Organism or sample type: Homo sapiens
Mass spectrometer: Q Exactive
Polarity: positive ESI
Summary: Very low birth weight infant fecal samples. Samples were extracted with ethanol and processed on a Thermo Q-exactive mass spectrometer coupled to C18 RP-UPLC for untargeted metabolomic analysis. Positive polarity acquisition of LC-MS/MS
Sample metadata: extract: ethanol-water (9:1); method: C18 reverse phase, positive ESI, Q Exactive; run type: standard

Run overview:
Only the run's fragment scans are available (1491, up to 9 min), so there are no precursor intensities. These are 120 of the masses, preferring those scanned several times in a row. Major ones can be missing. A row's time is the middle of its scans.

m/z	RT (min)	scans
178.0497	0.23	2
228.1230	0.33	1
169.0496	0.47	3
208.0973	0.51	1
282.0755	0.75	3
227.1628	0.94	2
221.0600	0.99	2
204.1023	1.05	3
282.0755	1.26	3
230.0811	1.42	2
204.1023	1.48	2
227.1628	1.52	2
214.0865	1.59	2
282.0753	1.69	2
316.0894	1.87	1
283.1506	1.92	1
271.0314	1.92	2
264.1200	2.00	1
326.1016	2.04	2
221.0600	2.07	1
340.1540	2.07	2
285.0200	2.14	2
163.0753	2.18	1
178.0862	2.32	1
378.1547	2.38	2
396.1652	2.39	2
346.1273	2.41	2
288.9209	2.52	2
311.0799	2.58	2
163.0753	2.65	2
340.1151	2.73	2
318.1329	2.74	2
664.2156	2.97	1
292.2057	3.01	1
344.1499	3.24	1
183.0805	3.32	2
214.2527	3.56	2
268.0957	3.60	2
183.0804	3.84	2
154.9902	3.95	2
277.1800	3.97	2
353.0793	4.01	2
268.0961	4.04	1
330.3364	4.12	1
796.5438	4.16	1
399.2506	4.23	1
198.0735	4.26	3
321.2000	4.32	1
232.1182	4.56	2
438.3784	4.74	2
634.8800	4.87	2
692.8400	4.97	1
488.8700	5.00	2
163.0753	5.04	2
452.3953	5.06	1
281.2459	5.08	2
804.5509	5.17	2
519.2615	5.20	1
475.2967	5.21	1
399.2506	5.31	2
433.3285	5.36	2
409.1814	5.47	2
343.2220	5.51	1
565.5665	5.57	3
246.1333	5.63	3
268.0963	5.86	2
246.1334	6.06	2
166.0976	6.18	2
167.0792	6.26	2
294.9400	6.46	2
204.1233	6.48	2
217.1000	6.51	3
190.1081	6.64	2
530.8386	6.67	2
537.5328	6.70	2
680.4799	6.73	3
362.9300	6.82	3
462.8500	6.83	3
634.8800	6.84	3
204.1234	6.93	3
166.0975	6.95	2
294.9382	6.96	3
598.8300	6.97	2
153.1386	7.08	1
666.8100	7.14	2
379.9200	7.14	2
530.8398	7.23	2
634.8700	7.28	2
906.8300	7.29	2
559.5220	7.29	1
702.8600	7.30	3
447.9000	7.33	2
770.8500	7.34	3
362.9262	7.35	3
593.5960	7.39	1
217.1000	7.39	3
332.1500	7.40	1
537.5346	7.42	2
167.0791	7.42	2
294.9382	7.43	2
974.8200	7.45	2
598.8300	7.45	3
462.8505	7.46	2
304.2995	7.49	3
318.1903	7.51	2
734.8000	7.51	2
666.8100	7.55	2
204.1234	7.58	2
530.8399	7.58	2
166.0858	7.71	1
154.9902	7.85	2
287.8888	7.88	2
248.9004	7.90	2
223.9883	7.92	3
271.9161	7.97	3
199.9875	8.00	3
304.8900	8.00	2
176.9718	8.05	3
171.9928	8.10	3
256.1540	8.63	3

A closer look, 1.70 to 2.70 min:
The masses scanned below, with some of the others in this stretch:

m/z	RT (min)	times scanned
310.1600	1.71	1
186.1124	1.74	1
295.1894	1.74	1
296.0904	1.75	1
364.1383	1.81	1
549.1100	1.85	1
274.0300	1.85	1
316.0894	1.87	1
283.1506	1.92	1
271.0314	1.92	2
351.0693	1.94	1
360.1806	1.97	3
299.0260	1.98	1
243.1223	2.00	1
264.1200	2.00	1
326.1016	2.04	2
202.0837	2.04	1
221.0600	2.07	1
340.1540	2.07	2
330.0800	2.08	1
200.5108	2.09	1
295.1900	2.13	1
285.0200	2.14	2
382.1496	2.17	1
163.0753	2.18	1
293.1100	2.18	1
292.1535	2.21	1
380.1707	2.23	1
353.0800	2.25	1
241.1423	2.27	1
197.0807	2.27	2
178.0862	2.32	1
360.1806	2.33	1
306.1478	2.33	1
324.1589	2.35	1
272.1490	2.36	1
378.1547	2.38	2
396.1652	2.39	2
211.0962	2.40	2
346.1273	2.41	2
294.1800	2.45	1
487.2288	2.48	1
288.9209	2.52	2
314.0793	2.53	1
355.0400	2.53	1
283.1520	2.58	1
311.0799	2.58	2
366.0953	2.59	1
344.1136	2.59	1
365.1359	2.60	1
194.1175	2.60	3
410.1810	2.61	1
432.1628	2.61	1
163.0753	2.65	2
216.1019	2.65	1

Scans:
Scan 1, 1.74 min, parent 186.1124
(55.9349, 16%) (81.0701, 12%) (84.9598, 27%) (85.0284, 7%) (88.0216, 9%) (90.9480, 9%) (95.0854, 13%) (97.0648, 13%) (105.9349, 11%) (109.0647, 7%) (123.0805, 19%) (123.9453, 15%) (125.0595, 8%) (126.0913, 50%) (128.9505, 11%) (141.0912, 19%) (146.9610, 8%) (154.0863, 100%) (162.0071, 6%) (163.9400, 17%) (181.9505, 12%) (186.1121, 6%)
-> Fragments: 154.0863 C8H12NO2+, 126.0913 C7H12NO+. Ion C9H16NO3+, likely [M+H]+ of C9H15NO3; structure open.
Chance of each structure for C9H15NO3 [M+H]+:
methyl 4-(2-oxopyrrolidin-1-yl)butanoate, COC(=O)CCCN1CCCC1=O: 24%
something else: 76%

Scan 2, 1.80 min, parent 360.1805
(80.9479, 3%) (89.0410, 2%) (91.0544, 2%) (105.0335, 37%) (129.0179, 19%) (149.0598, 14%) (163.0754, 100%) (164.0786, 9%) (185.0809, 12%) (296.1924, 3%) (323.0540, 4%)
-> Assigned ions: 163.0754 C10H11O2+, 105.0335 C7H5O+. Ion C20H26NO5+, likely [M+NH4]+ of C20H22O5; structure open. Likely class: Benzene and substituted derivatives.

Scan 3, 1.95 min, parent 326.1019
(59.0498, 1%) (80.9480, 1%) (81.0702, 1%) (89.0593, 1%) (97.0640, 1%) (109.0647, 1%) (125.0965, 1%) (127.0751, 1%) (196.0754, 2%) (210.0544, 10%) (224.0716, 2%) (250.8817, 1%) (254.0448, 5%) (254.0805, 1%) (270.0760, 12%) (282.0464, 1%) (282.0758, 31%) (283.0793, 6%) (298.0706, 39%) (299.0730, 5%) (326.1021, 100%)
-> The ion is C18H16NO5+.

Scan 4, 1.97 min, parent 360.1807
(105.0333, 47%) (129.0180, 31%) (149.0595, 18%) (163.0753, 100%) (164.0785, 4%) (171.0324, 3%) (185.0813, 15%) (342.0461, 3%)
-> Ion C20H26NO5+, likely [M+NH4]+ of C20H22O5; structure open. Likely class: Benzene and substituted derivatives.

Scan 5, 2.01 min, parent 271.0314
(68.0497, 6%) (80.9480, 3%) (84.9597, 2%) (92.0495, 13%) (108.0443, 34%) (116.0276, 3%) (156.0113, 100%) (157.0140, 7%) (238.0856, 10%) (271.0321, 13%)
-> Assigned ions: 156.0113 C6H6NO2S+, 108.0443 C6H6NO+, 92.0495 C6H6N+. Neutral formula C9H10N4O2S2 ([M+H]+); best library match sulfamethizole, SMILES Cc1nnc(NS(=O)(=O)c2ccc(N)cc2)s1. Belongs to Benzenoids / Benzene and substituted derivatives.

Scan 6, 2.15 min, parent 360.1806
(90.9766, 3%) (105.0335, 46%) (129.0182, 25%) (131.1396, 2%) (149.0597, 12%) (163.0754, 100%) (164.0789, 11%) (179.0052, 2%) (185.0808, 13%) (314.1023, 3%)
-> Ion C20H26NO5+, likely [M+NH4]+ of C20H22O5; structure open. Likely class: Benzene and substituted derivatives.

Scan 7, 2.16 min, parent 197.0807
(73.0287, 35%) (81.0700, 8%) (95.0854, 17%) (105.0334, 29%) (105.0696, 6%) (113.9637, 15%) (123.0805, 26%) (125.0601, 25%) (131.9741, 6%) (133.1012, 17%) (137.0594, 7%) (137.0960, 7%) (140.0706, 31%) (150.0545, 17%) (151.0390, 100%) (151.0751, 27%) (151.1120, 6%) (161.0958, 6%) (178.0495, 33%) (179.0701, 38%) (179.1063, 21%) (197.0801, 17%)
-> Ion C10H13O4+, likely [M+H]+ of C10H12O4; structure open.
Chance of each structure for C10H12O4 [M+H]+:
Cantharidin, CC12C(=O)OC(=O)C1(C)C1CCC2O1: 21%
beta-Hydroxypropiovanillone, COc1cc(C(=O)CCO)ccc1O: 5%
3-hydroxy-1-(3-hydroxy-4-methoxyphenyl)propan-1-one, COc1ccc(C(=O)CCO)cc1O: 3%
something else: 71%

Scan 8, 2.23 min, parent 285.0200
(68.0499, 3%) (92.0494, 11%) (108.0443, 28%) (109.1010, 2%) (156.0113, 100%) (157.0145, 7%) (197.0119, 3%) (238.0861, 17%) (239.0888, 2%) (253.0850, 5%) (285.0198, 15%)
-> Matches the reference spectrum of Sulfachloropyridazine. Formula C10H9ClN4O2S, ion [M+H]+, structure Nc1ccc(S(=O)(=O)Nc2ccc(Cl)nn2)cc1. The isomer Sulfaclozine (Nc1ccc(S(=O)(=O)Nc2cncc(Cl)n2)cc1) fits about as well. (Benzenoids / Benzene and substituted derivatives)

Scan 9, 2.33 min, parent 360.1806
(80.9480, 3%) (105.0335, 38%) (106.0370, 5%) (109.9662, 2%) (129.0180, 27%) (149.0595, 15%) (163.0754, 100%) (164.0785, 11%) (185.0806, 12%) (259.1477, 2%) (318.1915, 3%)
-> Fragments: 163.0754 C10H11O2+, 129.0180 C5H5O4+, 105.0335 C7H5O+. Ion C20H26NO5+, likely [M+NH4]+ of C20H22O5; structure open. Likely class: Benzene and substituted derivatives.

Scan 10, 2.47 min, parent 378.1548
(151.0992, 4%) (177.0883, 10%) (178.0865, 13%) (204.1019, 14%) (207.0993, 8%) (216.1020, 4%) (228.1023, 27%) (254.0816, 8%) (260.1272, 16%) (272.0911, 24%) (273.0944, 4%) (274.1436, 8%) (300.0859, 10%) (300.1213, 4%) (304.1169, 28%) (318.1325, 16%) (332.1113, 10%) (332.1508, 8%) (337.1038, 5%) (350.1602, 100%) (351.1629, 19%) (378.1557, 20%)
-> Mass differences fit CO to 350.1602, C2H4O2 to 318.1325. Fragments: 350.1602 C18H24NO6+, 304.1169 C16H18NO5+, 272.0911 C15H14NO4+, 228.1023 C14H14NO2+. Ion C19H24NO7+, likely [M+H]+ of C19H23NO7; structure open.

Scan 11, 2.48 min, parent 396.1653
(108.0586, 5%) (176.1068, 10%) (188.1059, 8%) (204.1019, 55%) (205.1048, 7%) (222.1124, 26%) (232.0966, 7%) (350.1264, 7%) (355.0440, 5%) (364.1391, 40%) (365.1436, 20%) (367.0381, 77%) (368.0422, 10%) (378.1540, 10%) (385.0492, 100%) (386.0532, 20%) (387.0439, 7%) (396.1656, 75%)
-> Mass differences fit CH4O to 364.1391. Tentative composition C19H26NO8+. Another ion of the same compound would help confirm this.

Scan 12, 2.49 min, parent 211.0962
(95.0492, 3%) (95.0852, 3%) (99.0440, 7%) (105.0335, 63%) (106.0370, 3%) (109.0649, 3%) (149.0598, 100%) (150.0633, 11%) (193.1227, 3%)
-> Assigned ions: 149.0598 C9H9O2+, 105.0335 C7H5O+, 99.0440 C5H7O2+. Tentatively 2-(2-Hydroxyethoxy)ethyl benzoate, O=C(OCCOCCO)c1ccccc1 or a related isomer (C11H14O4, [M+H]+). Likely class: Benzene and substituted derivatives.
Chance of each structure for C11H14O4 [M+H]+:
2-(2-Hydroxyethoxy)ethyl benzoate, O=C(OCCOCCO)c1ccccc1: 44%
something else: 56%

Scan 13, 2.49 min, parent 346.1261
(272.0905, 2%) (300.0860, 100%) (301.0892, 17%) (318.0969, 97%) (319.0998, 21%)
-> Peaks explained: 318.0969 C16H16NO6+, 300.0860 C16H14NO5+. Ion C18H20NO6+, likely [M+H]+ of C18H19NO6; structure open.

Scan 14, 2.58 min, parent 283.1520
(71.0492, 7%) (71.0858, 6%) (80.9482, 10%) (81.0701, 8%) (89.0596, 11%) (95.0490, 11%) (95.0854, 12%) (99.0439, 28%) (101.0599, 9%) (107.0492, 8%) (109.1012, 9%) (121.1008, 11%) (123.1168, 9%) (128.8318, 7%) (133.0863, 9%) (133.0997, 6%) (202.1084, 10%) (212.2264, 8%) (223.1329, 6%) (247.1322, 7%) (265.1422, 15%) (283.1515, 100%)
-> Mass differences fit H2O to 265.1422, 2 H2O to 247.1322. Fragments with one fitting formula: 123.1168 C9H15+, 121.1008 C9H13+, 109.1012 C8H13+, 95.0854 C7H11+, 89.0596 C4H9O2+. Possible markers: 89.0596 (polyethylene glycol unit). Formula candidates: C13H24NaO5+ 0.37. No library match.

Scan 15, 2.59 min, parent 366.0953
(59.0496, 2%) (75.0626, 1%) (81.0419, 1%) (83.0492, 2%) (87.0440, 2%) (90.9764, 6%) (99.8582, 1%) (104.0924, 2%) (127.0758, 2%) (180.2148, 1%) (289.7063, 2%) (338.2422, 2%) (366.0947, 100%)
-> Tentative composition C18H17NNaO6+. Another ion of the same compound would help confirm this.

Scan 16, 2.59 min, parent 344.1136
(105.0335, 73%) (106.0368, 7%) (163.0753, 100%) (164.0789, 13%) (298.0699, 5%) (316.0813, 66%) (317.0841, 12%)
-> Mass differences fit C2H4 to 316.0813. Ion C18H18NO6+, likely [M+H]+ of C18H17NO6; structure open. This scan alone may not settle the call.

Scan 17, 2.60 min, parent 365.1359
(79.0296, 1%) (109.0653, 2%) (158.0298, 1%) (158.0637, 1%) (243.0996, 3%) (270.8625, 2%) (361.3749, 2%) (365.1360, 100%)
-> Tentative composition C20H22NaO5+. This scan alone may not settle the call.

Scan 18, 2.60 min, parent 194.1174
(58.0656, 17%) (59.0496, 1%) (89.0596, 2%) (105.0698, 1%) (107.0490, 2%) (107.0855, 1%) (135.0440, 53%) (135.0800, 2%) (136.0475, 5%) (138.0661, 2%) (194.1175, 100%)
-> Mass differences fit C3H9N to 135.0440. Tentatively (4-carboxyphenyl)methyl-trimethylazanium, C[N+](C)(C)Cc1ccc(C(=O)O)cc1 or a related isomer (C11H16NO2, [M]+).
Chance of each structure for C11H16NO2 [M]+:
(4-carboxyphenyl)methyl-trimethylazanium, C[N+](C)(C)Cc1ccc(C(=O)O)cc1: 39%
(3-carboxyphenyl)methyl-trimethylazanium, C[N+](C)(C)Cc1cccc(C(=O)O)c1: 6%
something else: 55%

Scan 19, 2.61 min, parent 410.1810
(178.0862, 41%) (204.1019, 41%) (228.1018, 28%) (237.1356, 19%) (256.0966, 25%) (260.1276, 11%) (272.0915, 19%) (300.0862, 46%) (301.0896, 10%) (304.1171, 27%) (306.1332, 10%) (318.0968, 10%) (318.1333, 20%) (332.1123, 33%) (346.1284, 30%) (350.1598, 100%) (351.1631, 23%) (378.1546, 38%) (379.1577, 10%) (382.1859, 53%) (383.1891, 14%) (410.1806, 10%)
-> Mass differences fit CO to 382.1859, CH4O to 378.1546, C2H4O2 to 350.1598. Ion C20H28NO8+, likely [M+H]+ of C20H27NO8; structure open.

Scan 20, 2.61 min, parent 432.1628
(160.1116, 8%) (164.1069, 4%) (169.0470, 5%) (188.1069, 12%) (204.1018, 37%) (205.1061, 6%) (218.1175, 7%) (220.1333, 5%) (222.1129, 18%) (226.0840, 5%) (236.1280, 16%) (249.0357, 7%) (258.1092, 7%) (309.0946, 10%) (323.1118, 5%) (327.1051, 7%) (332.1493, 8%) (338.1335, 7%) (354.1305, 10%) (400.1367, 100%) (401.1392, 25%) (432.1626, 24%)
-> Appears at about the same time as scan 19, and together they fit one molecule, C20H27NO8, as [M+H]+ there and [M+Na]+ here. The ion is then C20H27NNaO8+.

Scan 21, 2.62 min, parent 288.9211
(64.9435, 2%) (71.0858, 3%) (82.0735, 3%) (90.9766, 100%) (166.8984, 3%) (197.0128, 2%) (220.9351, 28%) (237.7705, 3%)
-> Likely inorganic or metal-containing ion.

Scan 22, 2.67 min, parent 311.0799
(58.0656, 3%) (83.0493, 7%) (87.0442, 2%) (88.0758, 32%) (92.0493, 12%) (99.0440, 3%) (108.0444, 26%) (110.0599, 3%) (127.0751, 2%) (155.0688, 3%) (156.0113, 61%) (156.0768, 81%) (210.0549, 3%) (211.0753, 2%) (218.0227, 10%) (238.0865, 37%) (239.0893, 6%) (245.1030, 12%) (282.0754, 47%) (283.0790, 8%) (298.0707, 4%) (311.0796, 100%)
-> Tentatively Sulfadimethoxine, COc1cc(NS(=O)(=O)c2ccc(N)cc2)nc(OC)n1 (C12H14N4O4S, [M+H]+). Likely class: Benzene and substituted derivatives.
Chance of each structure for C12H14N4O4S [M+H]+:
Sulfadimethoxine, COc1cc(NS(=O)(=O)c2ccc(N)cc2)nc(OC)n1: 63%
sulphamoprine, COc1cc(OC)nc(NS(=O)(=O)c2ccc(N)cc2)n1: 22%
Sulfadoxine, COc1ncnc(NS(=O)(=O)c2ccc(N)cc2)c1OC: 7%
something else: 8%

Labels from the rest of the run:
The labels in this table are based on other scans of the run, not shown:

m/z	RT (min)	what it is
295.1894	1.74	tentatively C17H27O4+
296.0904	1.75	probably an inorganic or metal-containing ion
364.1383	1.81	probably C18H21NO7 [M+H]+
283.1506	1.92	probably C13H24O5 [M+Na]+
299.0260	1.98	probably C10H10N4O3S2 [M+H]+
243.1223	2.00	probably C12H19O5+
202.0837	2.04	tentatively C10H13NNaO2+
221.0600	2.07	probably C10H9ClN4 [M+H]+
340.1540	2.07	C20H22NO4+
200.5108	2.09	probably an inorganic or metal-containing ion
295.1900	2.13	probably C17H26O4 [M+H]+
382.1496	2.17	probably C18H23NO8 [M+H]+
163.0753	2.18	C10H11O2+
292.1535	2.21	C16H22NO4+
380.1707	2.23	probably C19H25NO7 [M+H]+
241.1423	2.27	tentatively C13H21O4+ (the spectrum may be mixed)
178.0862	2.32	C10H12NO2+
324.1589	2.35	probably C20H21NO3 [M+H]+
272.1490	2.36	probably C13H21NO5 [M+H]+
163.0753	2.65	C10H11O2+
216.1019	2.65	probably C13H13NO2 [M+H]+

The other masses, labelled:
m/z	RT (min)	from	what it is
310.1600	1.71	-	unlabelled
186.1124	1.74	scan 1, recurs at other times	probably C9H15NO3 [M+H]+ (perhaps background, or a peak's tail)
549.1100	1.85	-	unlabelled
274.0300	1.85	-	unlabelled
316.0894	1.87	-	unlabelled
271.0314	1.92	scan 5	putatively sulfamethizole, C9H10N4O2S2 [M+H]+, often an added standard
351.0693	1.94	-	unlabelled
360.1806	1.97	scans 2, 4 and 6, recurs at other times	probably C20H22O5 [M+NH4]+ (perhaps background, or a peak's tail)
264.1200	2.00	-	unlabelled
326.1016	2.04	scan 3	C18H16NO5+
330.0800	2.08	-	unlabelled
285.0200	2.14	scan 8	putatively Sulfachloropyridazine or an isomer, C10H9ClN4O2S [M+H]+, often an added standard
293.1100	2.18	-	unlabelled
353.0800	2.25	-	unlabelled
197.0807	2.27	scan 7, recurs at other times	probably C10H12O4 [M+H]+ (perhaps background, or a peak's tail)
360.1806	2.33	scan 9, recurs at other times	probably C20H22O5 [M+NH4]+ (perhaps background, or a peak's tail)
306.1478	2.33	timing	probably [M+H-H2O]+ of the molecule that gives 324.1589 (C20H21NO3)
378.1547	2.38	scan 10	probably C19H23NO7 [M+H]+
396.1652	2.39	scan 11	tentatively C19H26NO8+
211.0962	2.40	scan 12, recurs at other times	tentatively 2-(2-Hydroxyethoxy)ethyl benzoate or an isomer, C11H14O4 [M+H]+, usually a lab contaminant (perhaps background, or a peak's tail)
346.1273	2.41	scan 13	probably C18H19NO6 [M+H]+
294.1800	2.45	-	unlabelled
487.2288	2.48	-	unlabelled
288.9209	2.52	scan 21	probably an inorganic or metal-containing ion
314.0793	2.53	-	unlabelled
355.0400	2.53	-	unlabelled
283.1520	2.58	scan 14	unlabelled
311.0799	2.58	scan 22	tentatively Sulfadimethoxine, C12H14N4O4S [M+H]+, often an added standard
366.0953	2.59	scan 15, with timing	probably [M+Na]+ of the molecule that gives 344.1136 (C18H17NO6)
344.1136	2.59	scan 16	probably C18H17NO6 [M+H]+
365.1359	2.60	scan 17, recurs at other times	tentatively C20H22NaO5+ (perhaps background, or a peak's tail)
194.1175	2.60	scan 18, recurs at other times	tentatively (4-carboxyphenyl)methyl-trimethylazanium or an isomer, C11H16NO2 [M]+, usually a lab contaminant (perhaps background, or a peak's tail)
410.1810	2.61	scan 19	probably C20H27NO8 [M+H]+
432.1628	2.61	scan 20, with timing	probably [M+Na]+ of the molecule that gives 410.1810 (C20H27NO8)

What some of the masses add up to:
- At 2.35 min, 2 masses probably come from one molecule, C20H21NO3: 324.1589 [M+H]+ and 306.1478 [M+H-H2O]+.
- At 2.59 min, 2 masses probably come from one molecule, C18H17NO6: 344.1136 [M+H]+ and 366.0953 [M+Na]+.
- At 2.61 min, 2 masses probably come from one molecule, C20H27NO8: 410.1810 [M+H]+ and 432.1628 [M+Na]+.